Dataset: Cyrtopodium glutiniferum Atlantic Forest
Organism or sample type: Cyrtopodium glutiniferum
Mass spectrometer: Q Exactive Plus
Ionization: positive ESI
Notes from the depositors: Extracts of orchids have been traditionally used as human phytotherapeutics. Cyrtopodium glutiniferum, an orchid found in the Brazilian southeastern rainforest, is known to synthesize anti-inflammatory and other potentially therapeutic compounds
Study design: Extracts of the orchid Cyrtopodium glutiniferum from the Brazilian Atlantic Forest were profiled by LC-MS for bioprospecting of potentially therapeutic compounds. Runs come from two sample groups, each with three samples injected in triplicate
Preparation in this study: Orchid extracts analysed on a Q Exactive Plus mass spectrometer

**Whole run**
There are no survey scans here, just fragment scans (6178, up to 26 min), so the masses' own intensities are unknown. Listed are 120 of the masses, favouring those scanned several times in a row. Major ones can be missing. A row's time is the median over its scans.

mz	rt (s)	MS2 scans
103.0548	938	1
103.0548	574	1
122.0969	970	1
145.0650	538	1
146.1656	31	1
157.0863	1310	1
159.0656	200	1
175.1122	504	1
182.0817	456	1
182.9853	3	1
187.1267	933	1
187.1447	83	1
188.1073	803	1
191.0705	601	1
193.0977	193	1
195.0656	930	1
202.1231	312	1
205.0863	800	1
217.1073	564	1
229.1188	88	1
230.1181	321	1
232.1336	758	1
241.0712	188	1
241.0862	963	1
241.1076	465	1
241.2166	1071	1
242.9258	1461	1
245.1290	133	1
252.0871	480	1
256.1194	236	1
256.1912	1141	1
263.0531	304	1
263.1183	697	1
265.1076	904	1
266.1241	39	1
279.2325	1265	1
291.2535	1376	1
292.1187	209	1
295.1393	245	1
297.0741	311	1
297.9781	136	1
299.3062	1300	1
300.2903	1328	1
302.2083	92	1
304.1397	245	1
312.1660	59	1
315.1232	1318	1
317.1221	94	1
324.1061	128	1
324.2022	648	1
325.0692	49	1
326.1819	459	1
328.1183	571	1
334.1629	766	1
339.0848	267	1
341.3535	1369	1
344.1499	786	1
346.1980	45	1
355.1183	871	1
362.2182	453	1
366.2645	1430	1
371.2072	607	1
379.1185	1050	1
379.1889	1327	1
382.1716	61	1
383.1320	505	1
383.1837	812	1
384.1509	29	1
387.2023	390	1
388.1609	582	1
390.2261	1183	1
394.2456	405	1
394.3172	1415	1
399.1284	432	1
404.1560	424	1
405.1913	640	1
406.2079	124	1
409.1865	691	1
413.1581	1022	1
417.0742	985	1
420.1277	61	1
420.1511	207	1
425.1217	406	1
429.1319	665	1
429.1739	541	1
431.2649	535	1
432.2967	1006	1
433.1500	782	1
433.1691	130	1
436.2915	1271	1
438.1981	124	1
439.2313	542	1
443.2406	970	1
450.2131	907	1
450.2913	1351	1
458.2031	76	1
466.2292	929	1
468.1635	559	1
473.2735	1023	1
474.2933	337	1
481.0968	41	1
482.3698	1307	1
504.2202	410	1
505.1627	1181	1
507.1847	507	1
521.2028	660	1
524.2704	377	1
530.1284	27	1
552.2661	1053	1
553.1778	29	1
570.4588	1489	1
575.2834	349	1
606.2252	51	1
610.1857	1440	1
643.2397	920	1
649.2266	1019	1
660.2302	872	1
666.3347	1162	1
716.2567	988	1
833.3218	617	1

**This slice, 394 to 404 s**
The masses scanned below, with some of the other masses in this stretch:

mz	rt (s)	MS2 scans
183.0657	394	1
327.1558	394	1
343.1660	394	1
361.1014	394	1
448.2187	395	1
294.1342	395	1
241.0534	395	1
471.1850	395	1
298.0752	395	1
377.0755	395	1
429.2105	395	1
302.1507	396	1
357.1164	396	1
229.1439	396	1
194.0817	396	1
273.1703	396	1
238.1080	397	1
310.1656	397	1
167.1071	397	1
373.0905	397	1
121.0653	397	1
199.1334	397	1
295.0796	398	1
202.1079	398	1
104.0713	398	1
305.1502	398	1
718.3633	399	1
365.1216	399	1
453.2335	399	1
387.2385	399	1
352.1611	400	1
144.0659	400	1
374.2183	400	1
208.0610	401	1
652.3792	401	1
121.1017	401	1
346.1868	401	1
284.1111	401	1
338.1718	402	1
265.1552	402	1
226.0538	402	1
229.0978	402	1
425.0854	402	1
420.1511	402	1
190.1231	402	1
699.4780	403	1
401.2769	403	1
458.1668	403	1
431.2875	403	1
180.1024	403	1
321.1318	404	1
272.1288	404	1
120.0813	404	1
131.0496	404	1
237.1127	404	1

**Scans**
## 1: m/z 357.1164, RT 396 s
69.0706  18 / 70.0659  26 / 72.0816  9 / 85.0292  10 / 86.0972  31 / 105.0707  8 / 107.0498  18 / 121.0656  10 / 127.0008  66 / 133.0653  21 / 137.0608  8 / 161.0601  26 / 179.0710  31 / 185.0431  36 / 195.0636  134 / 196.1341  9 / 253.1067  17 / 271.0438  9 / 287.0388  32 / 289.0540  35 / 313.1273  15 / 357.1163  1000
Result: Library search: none. No confident formula. Precursor loses CO2 to 313.1273, C5H8 to 289.0540, C6H10O5 to 195.0636. By mass alone: 137.0608 C8H9O2+, 121.0656 C8H9O+, 107.0498 C7H7O+, 105.0707 C8H9+, 86.0972 C5H12N+, 85.0292 C4H5O2+, 72.0816 C4H10N+, 70.0659 C4H8N+, 69.0706 C5H9+. Often a marker: 86.0972 (leucine or isoleucine immonium), 70.0659 (proline immonium); isomers are possible.

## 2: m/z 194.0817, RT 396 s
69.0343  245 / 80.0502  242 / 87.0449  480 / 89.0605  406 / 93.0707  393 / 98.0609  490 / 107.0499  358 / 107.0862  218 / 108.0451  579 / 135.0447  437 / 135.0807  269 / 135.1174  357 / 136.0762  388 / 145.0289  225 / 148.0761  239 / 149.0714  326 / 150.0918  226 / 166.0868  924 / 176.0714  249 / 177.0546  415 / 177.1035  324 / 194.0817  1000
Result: Ion formula C10H12NO3+; adduct and structure open.
Annotated peaks: 194.0817: C10H12NO3+ precursor | 177.0546: C10H9O3+ (NH3 lost) | 176.0714: C10H10NO2+ (H2O lost) | 166.0868: C9H12NO2+ (CO lost) | 150.0918: C9H12NO+ (CO2 lost) | 148.0761: C9H10NO+ (CH2O2 lost) | 145.0289: C9H5O2+ | 136.0762: C8H10NO+ (C2H2O2 lost) | 135.0807: C9H11O+ (CHNO2 lost) | 135.0447: C8H7O2+ (C2H5NO lost) | 108.0451: C6H6NO+ (C4H6O2 lost) | 107.0862: C8H11+ (C2HNO3 lost) | 107.0499: C7H7O+ (C3H5NO2 lost) | 98.0609: C5H8NO+ (C5H4O2 lost) | 93.0707: C7H9+ | 89.0605: C4H9O2+ | 87.0449: C4H7O2+ | 80.0502: C5H6N+ | 69.0343: C4H5O+

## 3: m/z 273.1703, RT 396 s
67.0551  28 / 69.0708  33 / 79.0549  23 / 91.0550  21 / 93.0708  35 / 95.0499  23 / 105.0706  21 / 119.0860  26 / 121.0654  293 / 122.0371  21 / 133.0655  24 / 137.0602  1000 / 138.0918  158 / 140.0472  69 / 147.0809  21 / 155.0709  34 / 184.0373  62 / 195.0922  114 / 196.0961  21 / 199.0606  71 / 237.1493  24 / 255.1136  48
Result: Likely formula C14H24O5 ([M+H]+, ion C14H25O5+).
Annotated peaks: 137.0602: C8H9O2+ | 121.0654: C8H9O+

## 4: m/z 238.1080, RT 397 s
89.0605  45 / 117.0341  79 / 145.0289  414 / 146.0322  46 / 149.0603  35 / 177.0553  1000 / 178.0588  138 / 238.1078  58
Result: Ion formula C12H16NO4+; adduct and structure open. Likely class: Cinnamic acids and derivatives.
Annotated peaks: 238.1078: C12H16NO4+ precursor | 177.0553: C10H9O3+ (C2H7NO lost) | 145.0289: C9H5O2+ | 117.0341: C8H5O+ | 89.0605: C4H9O2+

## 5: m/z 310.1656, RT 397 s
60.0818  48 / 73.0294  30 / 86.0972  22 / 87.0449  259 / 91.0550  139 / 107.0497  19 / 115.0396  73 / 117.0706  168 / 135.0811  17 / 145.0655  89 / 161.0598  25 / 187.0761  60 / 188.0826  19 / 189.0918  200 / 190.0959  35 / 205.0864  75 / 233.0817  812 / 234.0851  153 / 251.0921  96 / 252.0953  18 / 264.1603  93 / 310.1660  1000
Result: Ion formula C16H24NO5+; adduct and structure open.
Annotated peaks: 310.1660: C16H24NO5+ precursor | 264.1603: C15H22NO3+ (CH2O2 lost) | 251.0921: C13H15O5+ (C3H9N lost) | 233.0817: C13H13O4+ | 205.0864: C12H13O3+ | 189.0918: C12H13O2+ | 145.0655: C10H9O+ | 117.0706: C9H9+ | 115.0396: C5H7O3+ | 91.0550: C7H7+ | 87.0449: C4H7O2+ | 60.0818: C3H10N+

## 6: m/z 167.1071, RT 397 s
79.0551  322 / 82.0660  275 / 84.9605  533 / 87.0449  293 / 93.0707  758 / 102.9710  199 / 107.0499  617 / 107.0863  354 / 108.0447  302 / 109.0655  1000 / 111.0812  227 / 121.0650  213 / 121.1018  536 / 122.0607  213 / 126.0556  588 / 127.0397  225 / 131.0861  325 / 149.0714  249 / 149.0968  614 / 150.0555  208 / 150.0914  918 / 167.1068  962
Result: Ion formula C10H15O2+; adduct and structure open.
Annotated peaks: 167.1068: C10H15O2+ precursor | 149.0968: C10H13O+ (H2O lost) | 131.0861: C10H11+ (2 H2O lost) | 121.1018: C9H13+ (CH2O2 lost) | 121.0650: C8H9O+ (C2H6O lost) | 111.0812: C7H11O+ (C3H4O lost) | 109.0655: C7H9O+ (C3H6O lost) | 107.0863: C8H11+ (C2H4O2 lost) | 107.0499: C7H7O+ (C3H8O lost) | 93.0707: C7H9+ (C3H6O2 lost) | 87.0449: C4H7O2+ (C6H8 lost) | 79.0551: C6H7+ (C4H8O2 lost)

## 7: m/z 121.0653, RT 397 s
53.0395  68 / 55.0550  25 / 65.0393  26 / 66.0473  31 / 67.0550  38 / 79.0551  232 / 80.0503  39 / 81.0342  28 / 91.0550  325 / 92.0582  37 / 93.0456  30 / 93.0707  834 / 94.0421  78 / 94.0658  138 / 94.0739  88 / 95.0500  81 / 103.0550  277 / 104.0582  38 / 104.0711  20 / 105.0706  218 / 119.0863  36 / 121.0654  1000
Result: Ion formula C8H9O+; adduct and structure open. Likely class: Benzene and substituted derivatives.
Annotated peaks: 121.0654: C8H9O+ precursor | 103.0550: C8H7+ (H2O lost) | 95.0500: C6H7O+ (C2H2 lost) | 93.0707: C7H9+ (CO lost) | 91.0550: C7H7+ (CH2O lost) | 79.0551: C6H7+ (C2H2O lost) | 67.0550: C5H7+ (C3H2O lost) | 53.0395: C4H5+ (C4H4O lost)

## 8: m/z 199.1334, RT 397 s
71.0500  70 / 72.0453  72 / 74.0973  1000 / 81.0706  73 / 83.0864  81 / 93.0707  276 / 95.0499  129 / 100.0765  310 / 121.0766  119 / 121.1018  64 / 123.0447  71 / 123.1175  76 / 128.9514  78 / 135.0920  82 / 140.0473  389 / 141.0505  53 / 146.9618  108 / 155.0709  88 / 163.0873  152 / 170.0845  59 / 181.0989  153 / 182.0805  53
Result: Likely formula C11H18O3 ([M+H]+, ion C11H19O3+). Some main peaks are unassigned, so the spectrum may be mixed.

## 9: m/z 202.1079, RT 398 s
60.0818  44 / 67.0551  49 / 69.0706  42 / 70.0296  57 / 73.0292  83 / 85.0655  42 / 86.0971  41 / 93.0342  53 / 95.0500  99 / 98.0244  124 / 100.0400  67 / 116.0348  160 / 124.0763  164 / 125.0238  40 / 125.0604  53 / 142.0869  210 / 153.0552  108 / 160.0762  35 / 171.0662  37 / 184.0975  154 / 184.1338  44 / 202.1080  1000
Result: Ion formula C9H16NO4+; adduct and structure open.
Annotated peaks: 202.1080: C9H16NO4+ precursor | 184.0975: C9H14NO3+ (H2O lost) | 171.0662: C8H11O4+ (CH5N lost) | 153.0552: C8H9O3+ | 142.0869: C7H12NO2+ (C2H4O2 lost) | 125.0604: C7H9O2+ (C2H7NO2 lost) | 125.0238: C6H5O3+ | 124.0763: C7H10NO+ (C2H6O3 lost) | 116.0348: C4H6NO3+ (C5H10O lost) | 100.0400: C4H6NO2+ | 98.0244: C4H4NO2+ | 95.0500: C6H7O+ | 93.0342: C6H5O+ | 86.0971: C5H12N+ | 85.0655: C5H9O+ | 73.0292: C3H5O2+ | 70.0296: C3H4NO+ | 69.0706: C5H9+ | 67.0551: C5H7+ | 60.0818: C3H10N+

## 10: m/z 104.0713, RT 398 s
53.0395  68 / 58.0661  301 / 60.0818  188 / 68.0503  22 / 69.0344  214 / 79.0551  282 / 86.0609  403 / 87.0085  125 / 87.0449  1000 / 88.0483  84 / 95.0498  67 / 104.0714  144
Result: Likely formula C4H9NO2 ([M+H]+, ion C4H10NO2+).
Annotated peaks: 104.0714: C4H10NO2+ precursor | 87.0449: C4H7O2+ (NH3 lost) | 86.0609: C4H8NO+ (H2O lost) | 69.0344: C4H5O+ (H2O + NH3 lost) | 60.0818: C3H10N+ (CO2 lost) | 58.0661: C3H8N+ (CH2O2 lost)
Possible structures for C4H9NO2 [M+H]+ (probability): gamma-Aminobutyric acid, NCCCC(=O)O (13%) | none of these (87%)

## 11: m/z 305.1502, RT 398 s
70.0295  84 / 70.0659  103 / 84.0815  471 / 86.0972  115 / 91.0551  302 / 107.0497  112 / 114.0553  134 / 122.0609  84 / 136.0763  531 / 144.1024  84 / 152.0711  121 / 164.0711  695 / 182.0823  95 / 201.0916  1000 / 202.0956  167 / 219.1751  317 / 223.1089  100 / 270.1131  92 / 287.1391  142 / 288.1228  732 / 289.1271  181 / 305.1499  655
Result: Ion formula C16H21N2O4+; adduct and structure open.
Annotated peaks: 305.1499: C16H21N2O4+ precursor | 270.1131: C16H16NO3+ (H2O + NH3 lost) | 223.1089: C11H15N2O3+ (C5H6O lost) | 201.0916: C13H13O2+ | 182.0823: C9H12NO3+ | 164.0711: C9H10NO2+ | 152.0711: C8H10NO2+ | 144.1024: C7H14NO2+ | 136.0763: C8H10NO+ | 122.0609: C7H8NO+ | 114.0553: C5H8NO2+ | 107.0497: C7H7O+ | 91.0551: C7H7+ | 86.0972: C5H12N+ | 84.0815: C5H10N+ | 70.0659: C4H8N+ | 70.0295: C3H4NO+

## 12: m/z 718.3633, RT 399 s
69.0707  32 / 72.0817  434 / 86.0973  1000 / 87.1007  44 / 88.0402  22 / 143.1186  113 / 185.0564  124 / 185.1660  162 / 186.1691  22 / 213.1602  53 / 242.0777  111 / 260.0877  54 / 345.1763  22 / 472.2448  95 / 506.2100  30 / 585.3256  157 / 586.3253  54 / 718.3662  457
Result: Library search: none. No confident formula. By mass alone: 143.1186 C7H15N2O+, 86.0973 C5H12N+. Often a marker: 86.0973 (leucine or isoleucine immonium); isomers are possible.

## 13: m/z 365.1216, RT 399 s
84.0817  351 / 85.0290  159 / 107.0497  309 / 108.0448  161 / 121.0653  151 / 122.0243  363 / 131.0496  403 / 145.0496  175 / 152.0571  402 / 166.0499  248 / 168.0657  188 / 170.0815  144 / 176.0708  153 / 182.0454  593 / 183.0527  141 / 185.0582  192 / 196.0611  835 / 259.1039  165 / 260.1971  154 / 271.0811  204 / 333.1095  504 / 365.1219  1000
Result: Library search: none. No confident formula. Precursor loses C6H12O6 to 185.0582. By mass alone: 121.0653 C8H9O+, 108.0448 C6H6NO+, 107.0497 C7H7O+, 85.0290 C4H5O2+, 84.0817 C5H10N+. Often a marker: 84.0817 (lysine or pipecolate immonium); isomers are possible.

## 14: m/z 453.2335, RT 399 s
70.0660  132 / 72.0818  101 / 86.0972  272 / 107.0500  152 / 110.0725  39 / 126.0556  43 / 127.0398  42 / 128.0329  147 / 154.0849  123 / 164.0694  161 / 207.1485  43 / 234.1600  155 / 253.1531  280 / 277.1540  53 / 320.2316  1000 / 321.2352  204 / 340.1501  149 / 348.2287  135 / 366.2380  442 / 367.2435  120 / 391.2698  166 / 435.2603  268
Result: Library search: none. No confident formula. By mass alone: 107.0500 C7H7O+, 86.0972 C5H12N+. Often a marker: 86.0972 (leucine or isoleucine immonium); isomers are possible.

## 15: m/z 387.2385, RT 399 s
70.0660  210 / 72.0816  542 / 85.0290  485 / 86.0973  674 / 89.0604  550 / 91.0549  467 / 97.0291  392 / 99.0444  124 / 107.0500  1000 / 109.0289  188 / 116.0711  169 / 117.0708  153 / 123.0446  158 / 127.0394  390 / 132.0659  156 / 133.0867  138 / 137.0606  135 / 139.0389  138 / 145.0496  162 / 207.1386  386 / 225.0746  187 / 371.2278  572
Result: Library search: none. No confident formula. By mass alone: 137.0606 C8H9O2+, 133.0867 C6H13O3+, 132.0659 C5H10NO3+, 127.0394 C6H7O3+, 123.0446 C7H7O2+, 117.0708 C9H9+, 116.0711 C5H10NO2+, 109.0289 C6H5O2+, 107.0500 C7H7O+, 99.0444 C5H7O2+, 97.0291 C5H5O2+, 91.0549 C7H7+, 89.0604 C4H9O2+, 86.0973 C5H12N+, 85.0290 C4H5O2+, 72.0816 C4H10N+, 70.0660 C4H8N+. Often a marker: 91.0549 (benzyl or tropylium), 89.0604 (polyethylene glycol unit), 86.0973 (leucine or isoleucine immonium); isomers are possible.

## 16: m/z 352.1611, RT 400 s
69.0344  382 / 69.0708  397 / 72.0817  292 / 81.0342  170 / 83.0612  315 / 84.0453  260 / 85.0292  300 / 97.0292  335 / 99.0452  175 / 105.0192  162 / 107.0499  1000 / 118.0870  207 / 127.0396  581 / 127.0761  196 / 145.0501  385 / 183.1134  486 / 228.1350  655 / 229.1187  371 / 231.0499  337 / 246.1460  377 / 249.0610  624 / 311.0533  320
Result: Ion formula C14H26NO9+; adduct and structure open.
Annotated peaks: 249.0610: C9H13O8+ | 145.0501: C6H9O4+ | 127.0761: C7H11O2+ | 127.0396: C6H7O3+ | 107.0499: C7H7O+ | 105.0192: C3H5O4+ | 99.0452: C5H7O2+ | 97.0292: C5H5O2+ | 85.0292: C4H5O2+ | 81.0342: C5H5O+ | 69.0708: C5H9+ | 69.0344: C4H5O+

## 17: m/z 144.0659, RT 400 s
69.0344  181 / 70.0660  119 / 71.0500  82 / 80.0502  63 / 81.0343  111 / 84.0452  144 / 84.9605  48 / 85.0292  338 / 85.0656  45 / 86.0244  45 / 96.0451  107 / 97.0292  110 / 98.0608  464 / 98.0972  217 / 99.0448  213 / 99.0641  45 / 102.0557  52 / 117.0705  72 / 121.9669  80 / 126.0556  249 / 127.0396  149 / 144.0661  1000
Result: Ion formula C6H10NO3+; adduct and structure open.
Annotated peaks: 144.0661: C6H10NO3+ precursor | 127.0396: C6H7O3+ (NH3 lost) | 126.0556: C6H8NO2+ (H2O lost) | 102.0557: C4H8NO2+ (C2H2O lost) | 99.0448: C5H7O2+ (CH3NO lost) | 98.0608: C5H8NO+ (CH2O2 lost) | 97.0292: C5H5O2+ (CH5NO lost) | 96.0451: C5H6NO+ (CH4O2 lost) | 86.0244: C3H4NO2+ (C3H6O lost) | 85.0656: C5H9O+ (CHNO2 lost) | 85.0292: C4H5O2+ (C2H5NO lost) | 84.0452: C4H6NO+ (C2H4O2 lost) | 81.0343: C5H5O+ (CH5NO2 lost) | 80.0502: C5H6N+ (CH2O2 + H2O lost) | 71.0500: C4H7O+ (C2H3NO2 lost) | 70.0660: C4H8N+ (C2H2O3 lost) | 69.0344: C4H5O+ (C2H5NO2 lost)

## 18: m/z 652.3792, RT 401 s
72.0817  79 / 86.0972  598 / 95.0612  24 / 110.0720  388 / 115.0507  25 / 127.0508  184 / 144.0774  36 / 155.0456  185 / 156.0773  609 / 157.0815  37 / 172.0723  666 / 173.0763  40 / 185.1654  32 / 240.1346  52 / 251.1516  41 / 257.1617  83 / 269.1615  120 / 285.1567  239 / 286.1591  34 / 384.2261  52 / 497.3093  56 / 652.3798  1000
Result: Likely formula C29H49N9O8 ([M+H]+, ion C29H50N9O8+).
Annotated peaks: 652.3798: C29H50N9O8+ precursor | 384.2261: C17H30N5O5+ | 257.1617: C11H21N4O3+ | 251.1516: C12H19N4O2+ | 185.1654: C10H21N2O+ | 172.0723: C6H10N3O3+ | 156.0773: C6H10N3O2+ | 155.0456: C6H7N2O3+ | 144.0774: C5H10N3O2+ | 127.0508: C5H7N2O2+ | 110.0720: C5H8N3+ | 86.0972: C5H12N+ | 72.0817: C4H10N+

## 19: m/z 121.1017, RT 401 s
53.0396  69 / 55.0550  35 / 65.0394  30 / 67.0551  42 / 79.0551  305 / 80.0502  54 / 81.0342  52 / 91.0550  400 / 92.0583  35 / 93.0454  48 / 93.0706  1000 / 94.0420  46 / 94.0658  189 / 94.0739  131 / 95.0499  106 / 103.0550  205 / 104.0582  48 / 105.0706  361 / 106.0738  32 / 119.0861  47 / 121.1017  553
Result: Ion formula C9H13+; adduct and structure open.
Annotated peaks: 121.1017: C9H13+ precursor | 105.0706: C8H9+ (CH4 lost) | 93.0706: C7H9+ (C2H4 lost) | 91.0550: C7H7+ (C2H6 lost) | 79.0551: C6H7+ (C3H6 lost) | 67.0551: C5H7+ (C4H6 lost) | 53.0396: C4H5+ (C5H8 lost)

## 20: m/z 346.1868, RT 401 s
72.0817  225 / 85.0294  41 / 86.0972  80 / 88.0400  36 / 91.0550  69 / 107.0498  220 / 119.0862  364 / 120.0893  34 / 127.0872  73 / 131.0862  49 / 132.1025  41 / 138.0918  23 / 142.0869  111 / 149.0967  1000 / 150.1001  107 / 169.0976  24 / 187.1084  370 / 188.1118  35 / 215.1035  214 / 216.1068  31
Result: Ion formula C16H28NO7+; adduct and structure open.
Annotated peaks: 149.0967: C10H13O+ | 131.0862: C10H11+ | 119.0862: C9H11+ | 107.0498: C7H7O+ | 91.0550: C7H7+ | 85.0294: C4H5O2+

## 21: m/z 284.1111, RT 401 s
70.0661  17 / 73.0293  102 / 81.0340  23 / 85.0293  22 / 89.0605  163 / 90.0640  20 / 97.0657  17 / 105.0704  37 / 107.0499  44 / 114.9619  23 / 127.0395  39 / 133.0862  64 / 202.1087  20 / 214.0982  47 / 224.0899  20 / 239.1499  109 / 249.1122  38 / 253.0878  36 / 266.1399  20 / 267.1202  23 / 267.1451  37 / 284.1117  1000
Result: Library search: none. No confident formula. Precursor loses C2H4O2 to 224.0899. By mass alone: 133.0862 C6H13O3+, 127.0395 C6H7O3+, 107.0499 C7H7O+, 105.0704 C8H9+, 97.0657 C6H9O+, 89.0605 C4H9O2+, 85.0293 C4H5O2+, 81.0340 C5H5O+. Often a marker: 133.0862 (polyethylene glycol unit), 89.0605 (polyethylene glycol unit); isomers are possible.

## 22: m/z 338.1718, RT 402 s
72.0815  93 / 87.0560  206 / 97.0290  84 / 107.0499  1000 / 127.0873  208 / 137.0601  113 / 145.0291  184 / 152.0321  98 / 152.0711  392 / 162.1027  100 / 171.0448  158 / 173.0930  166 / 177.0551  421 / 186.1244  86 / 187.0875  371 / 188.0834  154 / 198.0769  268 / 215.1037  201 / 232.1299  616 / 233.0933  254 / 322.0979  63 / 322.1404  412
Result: Likely formula C16H23N3O5 ([M+H]+, ion C16H24N3O5+). Likely class: Carboxylic acids and derivatives.
Annotated peaks: 233.0933: C12H13N2O3+ | 232.1299: C9H18N3O4+ | 215.1037: C9H15N2O4+ | 198.0769: C9H12NO4+ | 188.0834: C10H10N3O+ | 187.0875: C11H11N2O+ | 186.1244: C8H16N3O2+ | 177.0551: C10H9O3+ | 173.0930: C7H13N2O3+ | 171.0448: C11H7O2+ | 162.1027: C9H12N3+ | 152.0711: C8H10NO2+ | 145.0291: C9H5O2+ | 137.0601: C8H9O2+ | 127.0873: C6H11N2O+ | 107.0499: C7H7O+ | 97.0290: C5H5O2+ | 87.0560: C3H7N2O+ | 72.0815: C4H10N+

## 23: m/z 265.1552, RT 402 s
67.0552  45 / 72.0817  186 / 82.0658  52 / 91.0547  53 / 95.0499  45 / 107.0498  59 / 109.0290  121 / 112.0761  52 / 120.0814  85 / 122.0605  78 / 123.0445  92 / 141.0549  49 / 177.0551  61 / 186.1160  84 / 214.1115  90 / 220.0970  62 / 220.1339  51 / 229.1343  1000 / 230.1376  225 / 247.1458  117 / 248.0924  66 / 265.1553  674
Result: Ion formula C14H21N2O3+; adduct and structure open.
Annotated peaks: 265.1553: C14H21N2O3+ precursor | 247.1458: C14H19N2O2+ (H2O lost) | 229.1343: C14H17N2O+ (2 H2O lost) | 220.1339: C13H18NO2+ (CH3NO lost) | 177.0551: C10H9O3+ (C4H12N2 lost) | 141.0549: C7H9O3+ | 123.0445: C7H7O2+ | 122.0605: C7H8NO+ | 120.0814: C8H10N+ | 112.0761: C6H10NO+ | 109.0290: C6H5O2+ | 107.0498: C7H7O+ | 95.0499: C6H7O+ | 91.0547: C7H7+ | 82.0658: C5H8N+ | 72.0817: C4H10N+ | 67.0552: C5H7+

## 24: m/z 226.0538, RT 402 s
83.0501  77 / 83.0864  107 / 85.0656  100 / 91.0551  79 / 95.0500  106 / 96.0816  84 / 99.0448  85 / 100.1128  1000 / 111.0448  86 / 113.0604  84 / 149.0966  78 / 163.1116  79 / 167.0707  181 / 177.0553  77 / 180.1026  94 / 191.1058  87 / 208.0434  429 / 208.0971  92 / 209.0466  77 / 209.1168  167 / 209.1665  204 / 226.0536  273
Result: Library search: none. No confident formula. Precursor loses H2O to 208.0434. By mass alone: 113.0604 C6H9O2+, 111.0448 C6H7O2+, 99.0448 C5H7O2+, 96.0816 C6H10N+, 95.0500 C6H7O+, 91.0551 C7H7+, 85.0656 C5H9O+, 83.0864 C6H11+.

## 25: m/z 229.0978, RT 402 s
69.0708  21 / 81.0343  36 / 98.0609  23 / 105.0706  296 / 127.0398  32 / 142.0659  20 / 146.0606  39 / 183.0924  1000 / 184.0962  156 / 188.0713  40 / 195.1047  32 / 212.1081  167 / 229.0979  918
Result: Ion formula C13H13N2O2+; adduct and structure open.
Annotated peaks: 229.0979: C13H13N2O2+ precursor | 183.0924: C12H11N2+ (CH2O2 lost) | 105.0706: C8H9+

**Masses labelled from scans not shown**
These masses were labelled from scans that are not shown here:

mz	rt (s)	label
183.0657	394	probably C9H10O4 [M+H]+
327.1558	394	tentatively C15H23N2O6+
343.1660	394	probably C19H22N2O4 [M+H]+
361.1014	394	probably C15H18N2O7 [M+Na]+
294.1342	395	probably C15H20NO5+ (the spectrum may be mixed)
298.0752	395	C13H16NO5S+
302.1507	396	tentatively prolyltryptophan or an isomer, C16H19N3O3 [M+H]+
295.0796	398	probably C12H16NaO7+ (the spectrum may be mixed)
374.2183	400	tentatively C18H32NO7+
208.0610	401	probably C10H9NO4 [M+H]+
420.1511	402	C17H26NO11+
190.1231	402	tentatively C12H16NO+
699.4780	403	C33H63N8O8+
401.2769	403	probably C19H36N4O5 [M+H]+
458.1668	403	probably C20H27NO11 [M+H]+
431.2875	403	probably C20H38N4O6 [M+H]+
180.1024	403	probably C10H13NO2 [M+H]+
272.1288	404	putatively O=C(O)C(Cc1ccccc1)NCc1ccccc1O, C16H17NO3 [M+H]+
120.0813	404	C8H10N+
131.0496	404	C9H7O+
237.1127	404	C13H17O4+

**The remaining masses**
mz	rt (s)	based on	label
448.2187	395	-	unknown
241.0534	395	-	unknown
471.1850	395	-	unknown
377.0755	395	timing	probably [M+K]+ of the molecule that gives 361.1014 (C15H18N2O7)
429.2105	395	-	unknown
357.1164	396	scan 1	unknown
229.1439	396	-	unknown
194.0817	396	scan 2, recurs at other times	C10H12NO3+ (perhaps background, or a peak's tail)
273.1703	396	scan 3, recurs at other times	probably C14H24O5 [M+H]+ (perhaps background, or a peak's tail)
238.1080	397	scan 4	C12H16NO4+
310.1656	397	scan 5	C16H24NO5+
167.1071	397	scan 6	C10H15O2+
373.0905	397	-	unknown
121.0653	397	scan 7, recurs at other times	C8H9O+ (perhaps background, or a peak's tail)
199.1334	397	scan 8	probably C11H18O3 [M+H]+ (the spectrum may be mixed)
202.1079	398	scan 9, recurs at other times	C9H16NO4+ (perhaps background, or a peak's tail)
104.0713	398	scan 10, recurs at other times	probably C4H9NO2 [M+H]+ (perhaps background, or a peak's tail)
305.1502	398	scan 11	C16H21N2O4+
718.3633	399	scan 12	unknown
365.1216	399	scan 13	unknown
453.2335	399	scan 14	unknown
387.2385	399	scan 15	unknown
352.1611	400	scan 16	C14H26NO9+
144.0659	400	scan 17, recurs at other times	C6H10NO3+ (perhaps background, or a peak's tail)
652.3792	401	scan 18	probably C29H49N9O8 [M+H]+
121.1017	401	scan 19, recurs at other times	C9H13+ (perhaps background, or a peak's tail)
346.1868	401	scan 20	C16H28NO7+
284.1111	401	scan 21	unknown
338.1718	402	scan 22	probably C16H23N3O5 [M+H]+
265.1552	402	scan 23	C14H21N2O3+
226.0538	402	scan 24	unknown
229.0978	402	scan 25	C13H13N2O2+
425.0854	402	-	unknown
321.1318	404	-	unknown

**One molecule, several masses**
- At 394 s, 2 masses probably come from one molecule, C15H18N2O7: 361.1014 [M+Na]+ and 377.0755 [M+K]+.